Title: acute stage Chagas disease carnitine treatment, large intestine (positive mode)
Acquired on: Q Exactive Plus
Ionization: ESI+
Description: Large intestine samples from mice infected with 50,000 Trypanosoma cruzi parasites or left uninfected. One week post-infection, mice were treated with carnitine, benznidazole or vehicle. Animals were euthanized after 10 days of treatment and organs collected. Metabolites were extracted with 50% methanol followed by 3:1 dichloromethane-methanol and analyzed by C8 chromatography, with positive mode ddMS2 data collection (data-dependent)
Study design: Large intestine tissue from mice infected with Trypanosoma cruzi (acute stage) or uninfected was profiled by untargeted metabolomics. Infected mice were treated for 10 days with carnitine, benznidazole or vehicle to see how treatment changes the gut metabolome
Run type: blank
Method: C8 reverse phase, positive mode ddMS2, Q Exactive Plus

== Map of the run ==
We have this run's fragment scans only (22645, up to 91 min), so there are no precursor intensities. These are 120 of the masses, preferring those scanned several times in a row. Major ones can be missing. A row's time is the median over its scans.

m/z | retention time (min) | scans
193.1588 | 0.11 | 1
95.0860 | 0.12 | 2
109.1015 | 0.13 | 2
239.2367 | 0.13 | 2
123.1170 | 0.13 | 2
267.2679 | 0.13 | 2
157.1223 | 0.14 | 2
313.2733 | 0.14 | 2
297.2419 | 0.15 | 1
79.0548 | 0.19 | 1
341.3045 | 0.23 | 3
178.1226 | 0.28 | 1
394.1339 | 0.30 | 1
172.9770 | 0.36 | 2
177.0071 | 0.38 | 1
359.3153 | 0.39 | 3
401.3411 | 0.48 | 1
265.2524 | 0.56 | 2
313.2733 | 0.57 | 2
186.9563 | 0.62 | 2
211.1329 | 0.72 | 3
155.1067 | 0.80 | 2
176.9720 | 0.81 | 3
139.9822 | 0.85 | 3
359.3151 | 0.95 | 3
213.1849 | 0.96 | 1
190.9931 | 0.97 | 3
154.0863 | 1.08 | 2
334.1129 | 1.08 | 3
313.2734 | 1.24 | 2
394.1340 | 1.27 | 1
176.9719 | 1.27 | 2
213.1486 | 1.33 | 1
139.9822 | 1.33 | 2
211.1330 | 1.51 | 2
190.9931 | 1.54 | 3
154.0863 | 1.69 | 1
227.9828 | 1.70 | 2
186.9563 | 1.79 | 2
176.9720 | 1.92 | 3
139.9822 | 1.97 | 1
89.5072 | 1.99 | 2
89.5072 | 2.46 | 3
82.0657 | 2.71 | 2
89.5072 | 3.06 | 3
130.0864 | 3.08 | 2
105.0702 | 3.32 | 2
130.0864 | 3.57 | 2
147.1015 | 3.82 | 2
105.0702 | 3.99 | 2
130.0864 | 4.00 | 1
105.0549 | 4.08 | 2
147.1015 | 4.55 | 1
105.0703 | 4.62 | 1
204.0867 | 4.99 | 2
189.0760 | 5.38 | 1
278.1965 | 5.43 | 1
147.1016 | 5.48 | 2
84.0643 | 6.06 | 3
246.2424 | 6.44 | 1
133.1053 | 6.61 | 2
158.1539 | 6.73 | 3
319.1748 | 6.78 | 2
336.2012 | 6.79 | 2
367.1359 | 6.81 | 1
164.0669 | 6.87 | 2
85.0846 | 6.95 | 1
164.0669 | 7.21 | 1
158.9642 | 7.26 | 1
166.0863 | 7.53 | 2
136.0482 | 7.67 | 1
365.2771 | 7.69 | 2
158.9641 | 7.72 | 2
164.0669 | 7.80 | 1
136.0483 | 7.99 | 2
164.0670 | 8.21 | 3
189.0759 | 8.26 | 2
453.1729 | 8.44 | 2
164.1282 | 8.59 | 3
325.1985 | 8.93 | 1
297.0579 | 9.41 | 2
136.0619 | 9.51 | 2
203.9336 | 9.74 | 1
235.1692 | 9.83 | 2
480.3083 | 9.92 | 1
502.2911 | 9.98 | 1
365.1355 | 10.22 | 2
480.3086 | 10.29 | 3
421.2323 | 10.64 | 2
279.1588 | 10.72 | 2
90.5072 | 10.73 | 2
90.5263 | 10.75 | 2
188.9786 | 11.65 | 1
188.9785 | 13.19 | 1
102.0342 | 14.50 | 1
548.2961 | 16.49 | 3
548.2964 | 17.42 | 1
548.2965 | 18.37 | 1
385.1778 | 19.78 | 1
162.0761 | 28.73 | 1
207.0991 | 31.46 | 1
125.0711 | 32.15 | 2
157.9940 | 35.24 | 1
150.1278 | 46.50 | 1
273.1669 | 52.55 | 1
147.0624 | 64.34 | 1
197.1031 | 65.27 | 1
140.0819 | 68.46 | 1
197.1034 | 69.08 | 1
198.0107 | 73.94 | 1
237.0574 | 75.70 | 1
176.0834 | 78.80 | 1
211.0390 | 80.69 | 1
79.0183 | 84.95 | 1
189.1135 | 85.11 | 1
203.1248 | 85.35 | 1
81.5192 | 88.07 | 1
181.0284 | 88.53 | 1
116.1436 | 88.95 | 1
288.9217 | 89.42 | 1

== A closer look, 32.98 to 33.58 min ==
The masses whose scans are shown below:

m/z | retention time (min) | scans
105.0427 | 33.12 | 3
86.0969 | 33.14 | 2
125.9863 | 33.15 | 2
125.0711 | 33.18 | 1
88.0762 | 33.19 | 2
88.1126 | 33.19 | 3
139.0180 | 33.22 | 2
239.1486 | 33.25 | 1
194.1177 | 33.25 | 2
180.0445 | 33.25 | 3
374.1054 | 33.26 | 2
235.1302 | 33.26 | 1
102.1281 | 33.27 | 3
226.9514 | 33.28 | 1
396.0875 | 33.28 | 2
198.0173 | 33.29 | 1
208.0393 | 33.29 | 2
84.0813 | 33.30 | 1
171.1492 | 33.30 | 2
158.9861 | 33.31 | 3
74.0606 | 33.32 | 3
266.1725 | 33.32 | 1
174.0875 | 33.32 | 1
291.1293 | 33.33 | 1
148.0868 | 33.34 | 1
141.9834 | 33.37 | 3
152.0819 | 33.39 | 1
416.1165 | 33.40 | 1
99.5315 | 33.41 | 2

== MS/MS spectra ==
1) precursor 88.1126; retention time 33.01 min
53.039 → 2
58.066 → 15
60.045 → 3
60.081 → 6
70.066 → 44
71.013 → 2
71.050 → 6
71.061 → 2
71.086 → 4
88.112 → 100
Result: Ion C5H14N+, likely [M+H]+ of C5H13N; structure open.

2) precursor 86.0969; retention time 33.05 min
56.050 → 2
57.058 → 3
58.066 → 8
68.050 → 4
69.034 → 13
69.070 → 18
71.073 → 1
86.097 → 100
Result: Losses from the precursor: NH3 to 69.070, C2H4 to 58.066. Formula: undetermined. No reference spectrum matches.

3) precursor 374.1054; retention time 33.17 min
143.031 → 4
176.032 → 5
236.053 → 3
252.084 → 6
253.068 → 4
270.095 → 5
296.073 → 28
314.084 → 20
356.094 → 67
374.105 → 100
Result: Ion C13H21NNaO10+, likely [M+Na]+ of C13H21NO10; structure open.

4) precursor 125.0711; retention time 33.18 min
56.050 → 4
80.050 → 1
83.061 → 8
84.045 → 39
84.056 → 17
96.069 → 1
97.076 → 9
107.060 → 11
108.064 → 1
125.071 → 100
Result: The ion is C6H9N2O+. Estimated probability 1.00. Likely class: Diazines.
Peaks: 125.071 C6H9N2O+ precursor; 107.060 C6H7N2+ loss of H2O; 97.076 C5H9N2+ loss of CO; 84.045 C4H6NO+ loss of C2H3N; 83.061 C4H7N2+ loss of C2H2O; 56.050 C3H6N+ loss of C3H3NO

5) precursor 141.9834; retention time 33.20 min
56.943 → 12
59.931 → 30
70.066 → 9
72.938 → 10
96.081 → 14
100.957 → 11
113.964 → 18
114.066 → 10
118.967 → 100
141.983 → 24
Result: Formula: undetermined. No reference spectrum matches.

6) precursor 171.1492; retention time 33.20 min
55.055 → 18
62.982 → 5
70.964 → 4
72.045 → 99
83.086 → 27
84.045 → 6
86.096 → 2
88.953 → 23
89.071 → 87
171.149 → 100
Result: Tentatively 3-Cyclohexyl-1,1-dimethylurea, CN(C)C(=O)NC1CCCCC1 (C9H18N2O, [M+H]+). Estimated probability 0.56.
Peaks: 171.149 C9H19N2O+ precursor; 89.071 C3H9N2O+ loss of C6H10; 84.045 C4H6NO+ loss of C5H13N; 83.086 C6H11+ loss of C3H8N2O; 72.045 C3H6NO+ loss of C6H13N; 55.055 C4H7+
Possible structures for C9H18N2O [M+H]+ (probability): 3-Cyclohexyl-1,1-dimethylurea, CN(C)C(=O)NC1CCCCC1, p=0.56; not listed, p=0.44

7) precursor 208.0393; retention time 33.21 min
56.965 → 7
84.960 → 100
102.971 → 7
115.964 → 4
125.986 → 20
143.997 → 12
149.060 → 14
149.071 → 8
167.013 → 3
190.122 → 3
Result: Reads as inorganic or metal-containing ion. Estimated probability 0.80.

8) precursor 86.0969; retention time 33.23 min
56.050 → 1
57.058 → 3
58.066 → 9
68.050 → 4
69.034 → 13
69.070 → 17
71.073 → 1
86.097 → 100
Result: Losses from the precursor: NH3 to 69.070, C2H4 to 58.066. Formula: undetermined. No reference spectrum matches.

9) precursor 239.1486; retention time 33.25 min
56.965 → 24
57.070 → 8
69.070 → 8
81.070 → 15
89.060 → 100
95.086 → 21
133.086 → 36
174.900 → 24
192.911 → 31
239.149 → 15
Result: Tentatively pentaethylene glycol, OCCOCCOCCOCCOCCO (C10H22O6, [M+H]+). Estimated probability 0.62.
Peaks: 239.149 C10H23O6+ precursor; 133.086 C6H13O3+; 95.086 C7H11+; 89.060 C4H9O2+; 81.070 C6H9+; 69.070 C5H9+; 57.070 C4H9+
Possible structures for C10H22O6 [M+H]+ (probability): pentaethylene glycol, OCCOCCOCCOCCOCCO, p=0.62; not listed, p=0.38

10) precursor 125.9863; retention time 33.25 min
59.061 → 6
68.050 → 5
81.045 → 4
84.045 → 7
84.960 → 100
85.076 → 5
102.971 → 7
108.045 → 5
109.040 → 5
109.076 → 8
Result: Reads as calcium adduct ion (CaC3H4NO2+). Estimated probability 0.65.

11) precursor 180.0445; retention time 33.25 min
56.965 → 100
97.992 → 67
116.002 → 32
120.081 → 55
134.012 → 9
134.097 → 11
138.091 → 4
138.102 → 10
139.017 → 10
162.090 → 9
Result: Reads as calcium adduct ion (CaC6H10N3O+). Estimated probability 0.77.

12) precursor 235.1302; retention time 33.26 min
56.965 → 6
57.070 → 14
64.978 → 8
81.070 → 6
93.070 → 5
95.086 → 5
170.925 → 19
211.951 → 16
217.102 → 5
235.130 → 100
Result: Ion formula probably C12H20NaO3+. This spectrum alone may not be enough to confirm it.

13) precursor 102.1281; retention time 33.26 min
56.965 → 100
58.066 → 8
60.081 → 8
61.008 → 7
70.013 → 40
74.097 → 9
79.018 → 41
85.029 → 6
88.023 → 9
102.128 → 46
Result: Formula: undetermined. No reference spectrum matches.

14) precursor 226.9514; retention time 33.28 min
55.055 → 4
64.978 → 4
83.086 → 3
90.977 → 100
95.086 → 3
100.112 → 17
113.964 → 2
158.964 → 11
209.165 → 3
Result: Reads as salt cluster ion. Estimated probability 0.97.

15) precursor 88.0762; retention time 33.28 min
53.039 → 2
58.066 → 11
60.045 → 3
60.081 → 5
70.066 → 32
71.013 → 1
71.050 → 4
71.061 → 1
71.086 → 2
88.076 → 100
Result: Ion C4H10NO+, likely [M+H]+ of C4H9NO; structure open. Estimated probability 0.82.
Peaks: 88.076 C4H10NO+ precursor; 71.050 C4H7O+ loss of NH3; 70.066 C4H8N+ loss of H2O; 60.081 C3H10N+ loss of CO; 60.045 C2H6NO+ loss of C2H4; 58.066 C3H8N+ loss of CH2O; 53.039 C4H5+ loss of H2O + NH3
Possible structures for C4H9NO [M+H]+ (probability): 2-methylazetidin-2-ol, CC1(O)CCN1, p=0.07; 3-aminobut-3-en-2-ol, C=C(N)C(C)O, p=0.05; 1-imino-2-methylpropan-2-ol, CC(C)(O)C=N, p=0.03; not listed, p=0.85

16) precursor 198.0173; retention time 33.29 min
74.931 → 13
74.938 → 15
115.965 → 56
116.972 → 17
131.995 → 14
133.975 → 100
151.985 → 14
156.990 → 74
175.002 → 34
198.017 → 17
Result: Reads as inorganic or metal-containing ion. Estimated probability 0.80.

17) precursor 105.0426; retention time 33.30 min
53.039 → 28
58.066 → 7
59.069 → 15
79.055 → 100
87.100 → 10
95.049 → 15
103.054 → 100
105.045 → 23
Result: Formula: undetermined. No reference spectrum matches.

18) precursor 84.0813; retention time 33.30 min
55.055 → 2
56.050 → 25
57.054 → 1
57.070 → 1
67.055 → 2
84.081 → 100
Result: Losses from the precursor: C2H4 to 56.050. Low-mass fragments fit 67.055 C5H7+. Formula: undetermined. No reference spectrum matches.

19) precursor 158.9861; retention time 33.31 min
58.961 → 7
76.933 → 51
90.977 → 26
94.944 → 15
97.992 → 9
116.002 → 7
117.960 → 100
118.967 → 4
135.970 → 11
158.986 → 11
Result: Reads as inorganic or metal-containing ion. This scan alone may not settle the call. Estimated probability 0.78.

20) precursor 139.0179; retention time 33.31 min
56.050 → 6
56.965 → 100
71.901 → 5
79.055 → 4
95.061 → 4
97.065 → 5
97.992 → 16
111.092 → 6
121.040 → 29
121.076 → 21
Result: Reads as calcium adduct ion (CaC4H7N2O+). This scan alone may not settle the call. Estimated probability 0.90.

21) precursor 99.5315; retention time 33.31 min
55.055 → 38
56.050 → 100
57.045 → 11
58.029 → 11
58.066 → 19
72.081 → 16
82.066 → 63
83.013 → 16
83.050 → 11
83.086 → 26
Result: Formula: undetermined. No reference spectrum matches.

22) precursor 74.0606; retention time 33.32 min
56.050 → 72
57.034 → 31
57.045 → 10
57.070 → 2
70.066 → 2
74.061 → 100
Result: Ion formula probably C3H8NO+. Estimated probability 0.83.
Peaks: 74.061 C3H8NO+ precursor; 57.034 C3H5O+ loss of NH3; 56.050 C3H6N+ loss of H2O
Possible structures for C3H7NO [M+H]+ (probability): 2-aminoprop-2-en-1-ol, C=C(N)CO, p=0.09; N-Methylacetamide, CNC(C)=O, p=0.08; Propanamide, CCC(N)=O, p=0.07; Aminoacetone, CC(=O)CN, p=0.06; 3-aminoprop-2-en-1-ol, NC=CCO, p=0.06; not listed, p=0.64

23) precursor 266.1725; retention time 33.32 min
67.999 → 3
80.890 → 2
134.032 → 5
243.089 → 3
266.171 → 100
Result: The ion is C13H25NNaO3+. This ion alone may not settle the call.

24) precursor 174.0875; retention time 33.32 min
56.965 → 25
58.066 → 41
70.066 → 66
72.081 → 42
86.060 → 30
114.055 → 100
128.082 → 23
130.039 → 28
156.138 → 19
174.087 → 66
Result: Ion formula probably C6H12N3O3+. This spectrum alone may not be enough to confirm it. Estimated probability 0.74.
Peaks: 174.087 C6H12N3O3+ precursor; 128.082 C5H10N3O+ loss of CH2O2; 114.055 C5H8NO2+ loss of CH4N2O; 86.060 C4H8NO+ loss of C2H4N2O2; 72.081 C4H10N+; 70.066 C4H8N+; 58.066 C3H8N+
Possible structures for C6H11N3O3 [M+H]+ (probability): 2-oxoarginine, N=C(N)NCCCC(=O)C(=O)O, p=0.16; 5-(hydrazinylmethylideneamino)-2-oxopentanoic acid, NN=CNCCCC(=O)C(=O)O, p=0.04; not listed, p=0.80

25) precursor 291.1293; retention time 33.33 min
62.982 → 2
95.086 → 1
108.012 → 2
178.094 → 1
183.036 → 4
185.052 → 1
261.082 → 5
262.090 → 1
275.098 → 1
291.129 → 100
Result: [M]+ of C20H20P; a weak lead is Ethyltriphenylphosphonium, CC[P+](c1ccccc1)(c1ccccc1)c1ccccc1 or something close to it. Estimated probability 0.58. Likely class: Benzene and substituted derivatives.
Peaks: 291.129 C20H20P+ precursor; 275.098 C19H16P+ loss of CH4; 262.090 C18H15P+•; 261.082 C18H14P+ loss of C2H6; 185.052 C12H10P+; 183.036 C12H8P+; 108.012 C6H5P+•
Possible structures for C20H20P [M]+ (probability): Ethyltriphenylphosphonium, CC[P+](c1ccccc1)(c1ccccc1)c1ccccc1, p=0.45; not listed, p=0.55

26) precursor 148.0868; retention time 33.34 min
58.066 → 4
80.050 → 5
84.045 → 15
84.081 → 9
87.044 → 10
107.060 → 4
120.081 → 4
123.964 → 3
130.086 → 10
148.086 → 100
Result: Ion formula probably C8H10N3+.

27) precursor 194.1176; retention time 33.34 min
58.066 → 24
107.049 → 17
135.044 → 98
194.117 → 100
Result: Tentatively (4-carboxyphenyl)methyl-trimethylazanium, C[N+](C)(C)Cc1ccc(C(=O)O)cc1 (C11H16NO2, [M]+). Estimated probability 0.58.
Peaks: 194.117 C11H16NO2+ precursor; 135.044 C8H7O2+ loss of C3H9N; 107.049 C7H7O+ loss of C4H9NO; 58.066 C3H8N+
Possible structures for C11H16NO2 [M]+ (probability): (4-carboxyphenyl)methyl-trimethylazanium, C[N+](C)(C)Cc1ccc(C(=O)O)cc1, p=0.58; (3-carboxyphenyl)methyl-trimethylazanium, C[N+](C)(C)Cc1cccc(C(=O)O)c1, p=0.06; not listed, p=0.36

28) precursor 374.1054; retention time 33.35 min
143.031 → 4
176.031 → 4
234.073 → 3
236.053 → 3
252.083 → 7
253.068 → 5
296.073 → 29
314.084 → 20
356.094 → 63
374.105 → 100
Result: Ion C13H21NNaO10+, likely [M+Na]+ of C13H21NO10; structure open.

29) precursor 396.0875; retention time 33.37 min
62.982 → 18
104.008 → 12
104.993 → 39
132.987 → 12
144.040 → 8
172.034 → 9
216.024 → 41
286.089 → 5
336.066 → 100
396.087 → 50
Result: Losses from the precursor: C2H4O2 to 336.066, C6H12O6 to 216.024. Formula: undetermined. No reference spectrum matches.

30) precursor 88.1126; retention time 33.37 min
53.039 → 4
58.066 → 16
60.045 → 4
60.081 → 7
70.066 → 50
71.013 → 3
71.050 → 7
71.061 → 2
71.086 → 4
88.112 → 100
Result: Ion C5H14N+, likely [M+H]+ of C5H13N; structure open.

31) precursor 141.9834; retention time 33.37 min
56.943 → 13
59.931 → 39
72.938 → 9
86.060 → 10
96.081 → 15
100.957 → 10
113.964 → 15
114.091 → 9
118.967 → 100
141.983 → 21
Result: Formula: undetermined. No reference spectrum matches.

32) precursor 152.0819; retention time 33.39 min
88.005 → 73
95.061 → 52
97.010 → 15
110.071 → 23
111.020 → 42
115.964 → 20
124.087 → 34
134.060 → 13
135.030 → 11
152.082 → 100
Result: Ion formula probably C7H10N3O+.

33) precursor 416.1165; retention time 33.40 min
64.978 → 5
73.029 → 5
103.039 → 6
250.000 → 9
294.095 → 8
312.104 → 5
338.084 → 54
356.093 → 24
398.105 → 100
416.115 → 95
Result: Ion C15H23NNaO11+, likely [M+Na]+ of C15H23NO11; structure open.

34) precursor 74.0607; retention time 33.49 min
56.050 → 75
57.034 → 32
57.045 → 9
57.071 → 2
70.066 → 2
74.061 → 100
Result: Ion formula probably C3H8NO+. Estimated probability 0.89.
Peaks: 74.061 C3H8NO+ precursor; 57.034 C3H5O+ loss of NH3; 56.050 C3H6N+ loss of H2O
Possible structures for C3H7NO [M+H]+ (probability): 2-aminoprop-2-en-1-ol, C=C(N)CO, p=0.15; N-Methylacetamide, CNC(C)=O, p=0.11; Propanamide, CCC(N)=O, p=0.09; 3-aminoprop-2-en-1-ol, NC=CCO, p=0.08; Aminoacetone, CC(=O)CN, p=0.07; not listed, p=0.50

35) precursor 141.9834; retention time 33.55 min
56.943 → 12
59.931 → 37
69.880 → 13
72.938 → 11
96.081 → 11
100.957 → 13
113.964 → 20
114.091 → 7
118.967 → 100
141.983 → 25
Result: Formula: undetermined. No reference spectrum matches.

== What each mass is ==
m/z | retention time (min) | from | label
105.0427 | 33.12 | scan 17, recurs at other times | unassigned (perhaps background, or a peak's tail)
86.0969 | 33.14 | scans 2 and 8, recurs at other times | unassigned (perhaps background, or a peak's tail)
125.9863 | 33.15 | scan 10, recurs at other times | probably a calcium adduct ion (perhaps background, or a peak's tail)
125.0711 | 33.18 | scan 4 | C6H9N2O+
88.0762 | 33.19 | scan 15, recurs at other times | probably C4H9NO [M+H]+ (perhaps background, or a peak's tail)
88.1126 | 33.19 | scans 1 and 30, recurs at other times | probably C5H13N [M+H]+ (perhaps background, or a peak's tail)
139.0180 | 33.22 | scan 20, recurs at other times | probably a calcium adduct ion (perhaps background, or a peak's tail)
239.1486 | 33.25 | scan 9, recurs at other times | tentatively pentaethylene glycol, C10H22O6 [M+H]+, usually a lab contaminant (perhaps background, or a peak's tail)
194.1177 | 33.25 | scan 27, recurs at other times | tentatively (4-carboxyphenyl)methyl-trimethylazanium, C11H16NO2 [M]+, usually a lab contaminant (perhaps background, or a peak's tail)
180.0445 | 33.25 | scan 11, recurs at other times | probably a calcium adduct ion (perhaps background, or a peak's tail)
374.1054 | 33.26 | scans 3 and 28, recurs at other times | probably C13H21NO10 [M+Na]+ (perhaps background, or a peak's tail)
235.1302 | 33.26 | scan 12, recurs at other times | tentatively C12H20NaO3+ (perhaps background, or a peak's tail)
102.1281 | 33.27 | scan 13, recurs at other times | unassigned (perhaps background, or a peak's tail)
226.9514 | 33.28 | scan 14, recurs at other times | probably a salt cluster ion (perhaps background, or a peak's tail)
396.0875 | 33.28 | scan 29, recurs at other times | unassigned (perhaps background, or a peak's tail)
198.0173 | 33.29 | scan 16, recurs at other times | probably an inorganic or metal-containing ion (perhaps background, or a peak's tail)
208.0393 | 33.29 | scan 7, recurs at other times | probably an inorganic or metal-containing ion (perhaps background, or a peak's tail)
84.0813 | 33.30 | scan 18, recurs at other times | unassigned (perhaps background, or a peak's tail)
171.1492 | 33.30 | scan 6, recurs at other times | tentatively 3-Cyclohexyl-1,1-dimethylurea, C9H18N2O [M+H]+ (perhaps background, or a peak's tail)
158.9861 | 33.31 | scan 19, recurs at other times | probably an inorganic or metal-containing ion (perhaps background, or a peak's tail)
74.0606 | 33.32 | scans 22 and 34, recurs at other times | tentatively C3H8NO+ (perhaps background, or a peak's tail)
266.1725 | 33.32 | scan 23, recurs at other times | probably C13H25NNaO3+ (perhaps background, or a peak's tail)
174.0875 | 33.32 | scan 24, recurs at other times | tentatively C6H12N3O3+ (perhaps background, or a peak's tail)
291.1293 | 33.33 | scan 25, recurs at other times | tentatively Ethyltriphenylphosphonium or an isomer, C20H20P [M]+, usually a lab contaminant (perhaps background, or a peak's tail)
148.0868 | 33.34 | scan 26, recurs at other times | tentatively C8H10N3+ (perhaps background, or a peak's tail)
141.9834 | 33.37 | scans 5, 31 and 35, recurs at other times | unassigned (perhaps background, or a peak's tail)
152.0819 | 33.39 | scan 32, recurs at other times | tentatively C7H10N3O+ (perhaps background, or a peak's tail)
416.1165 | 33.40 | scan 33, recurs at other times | probably C15H23NO11 [M+Na]+ (perhaps background, or a peak's tail)
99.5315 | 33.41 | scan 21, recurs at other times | unassigned (perhaps background, or a peak's tail)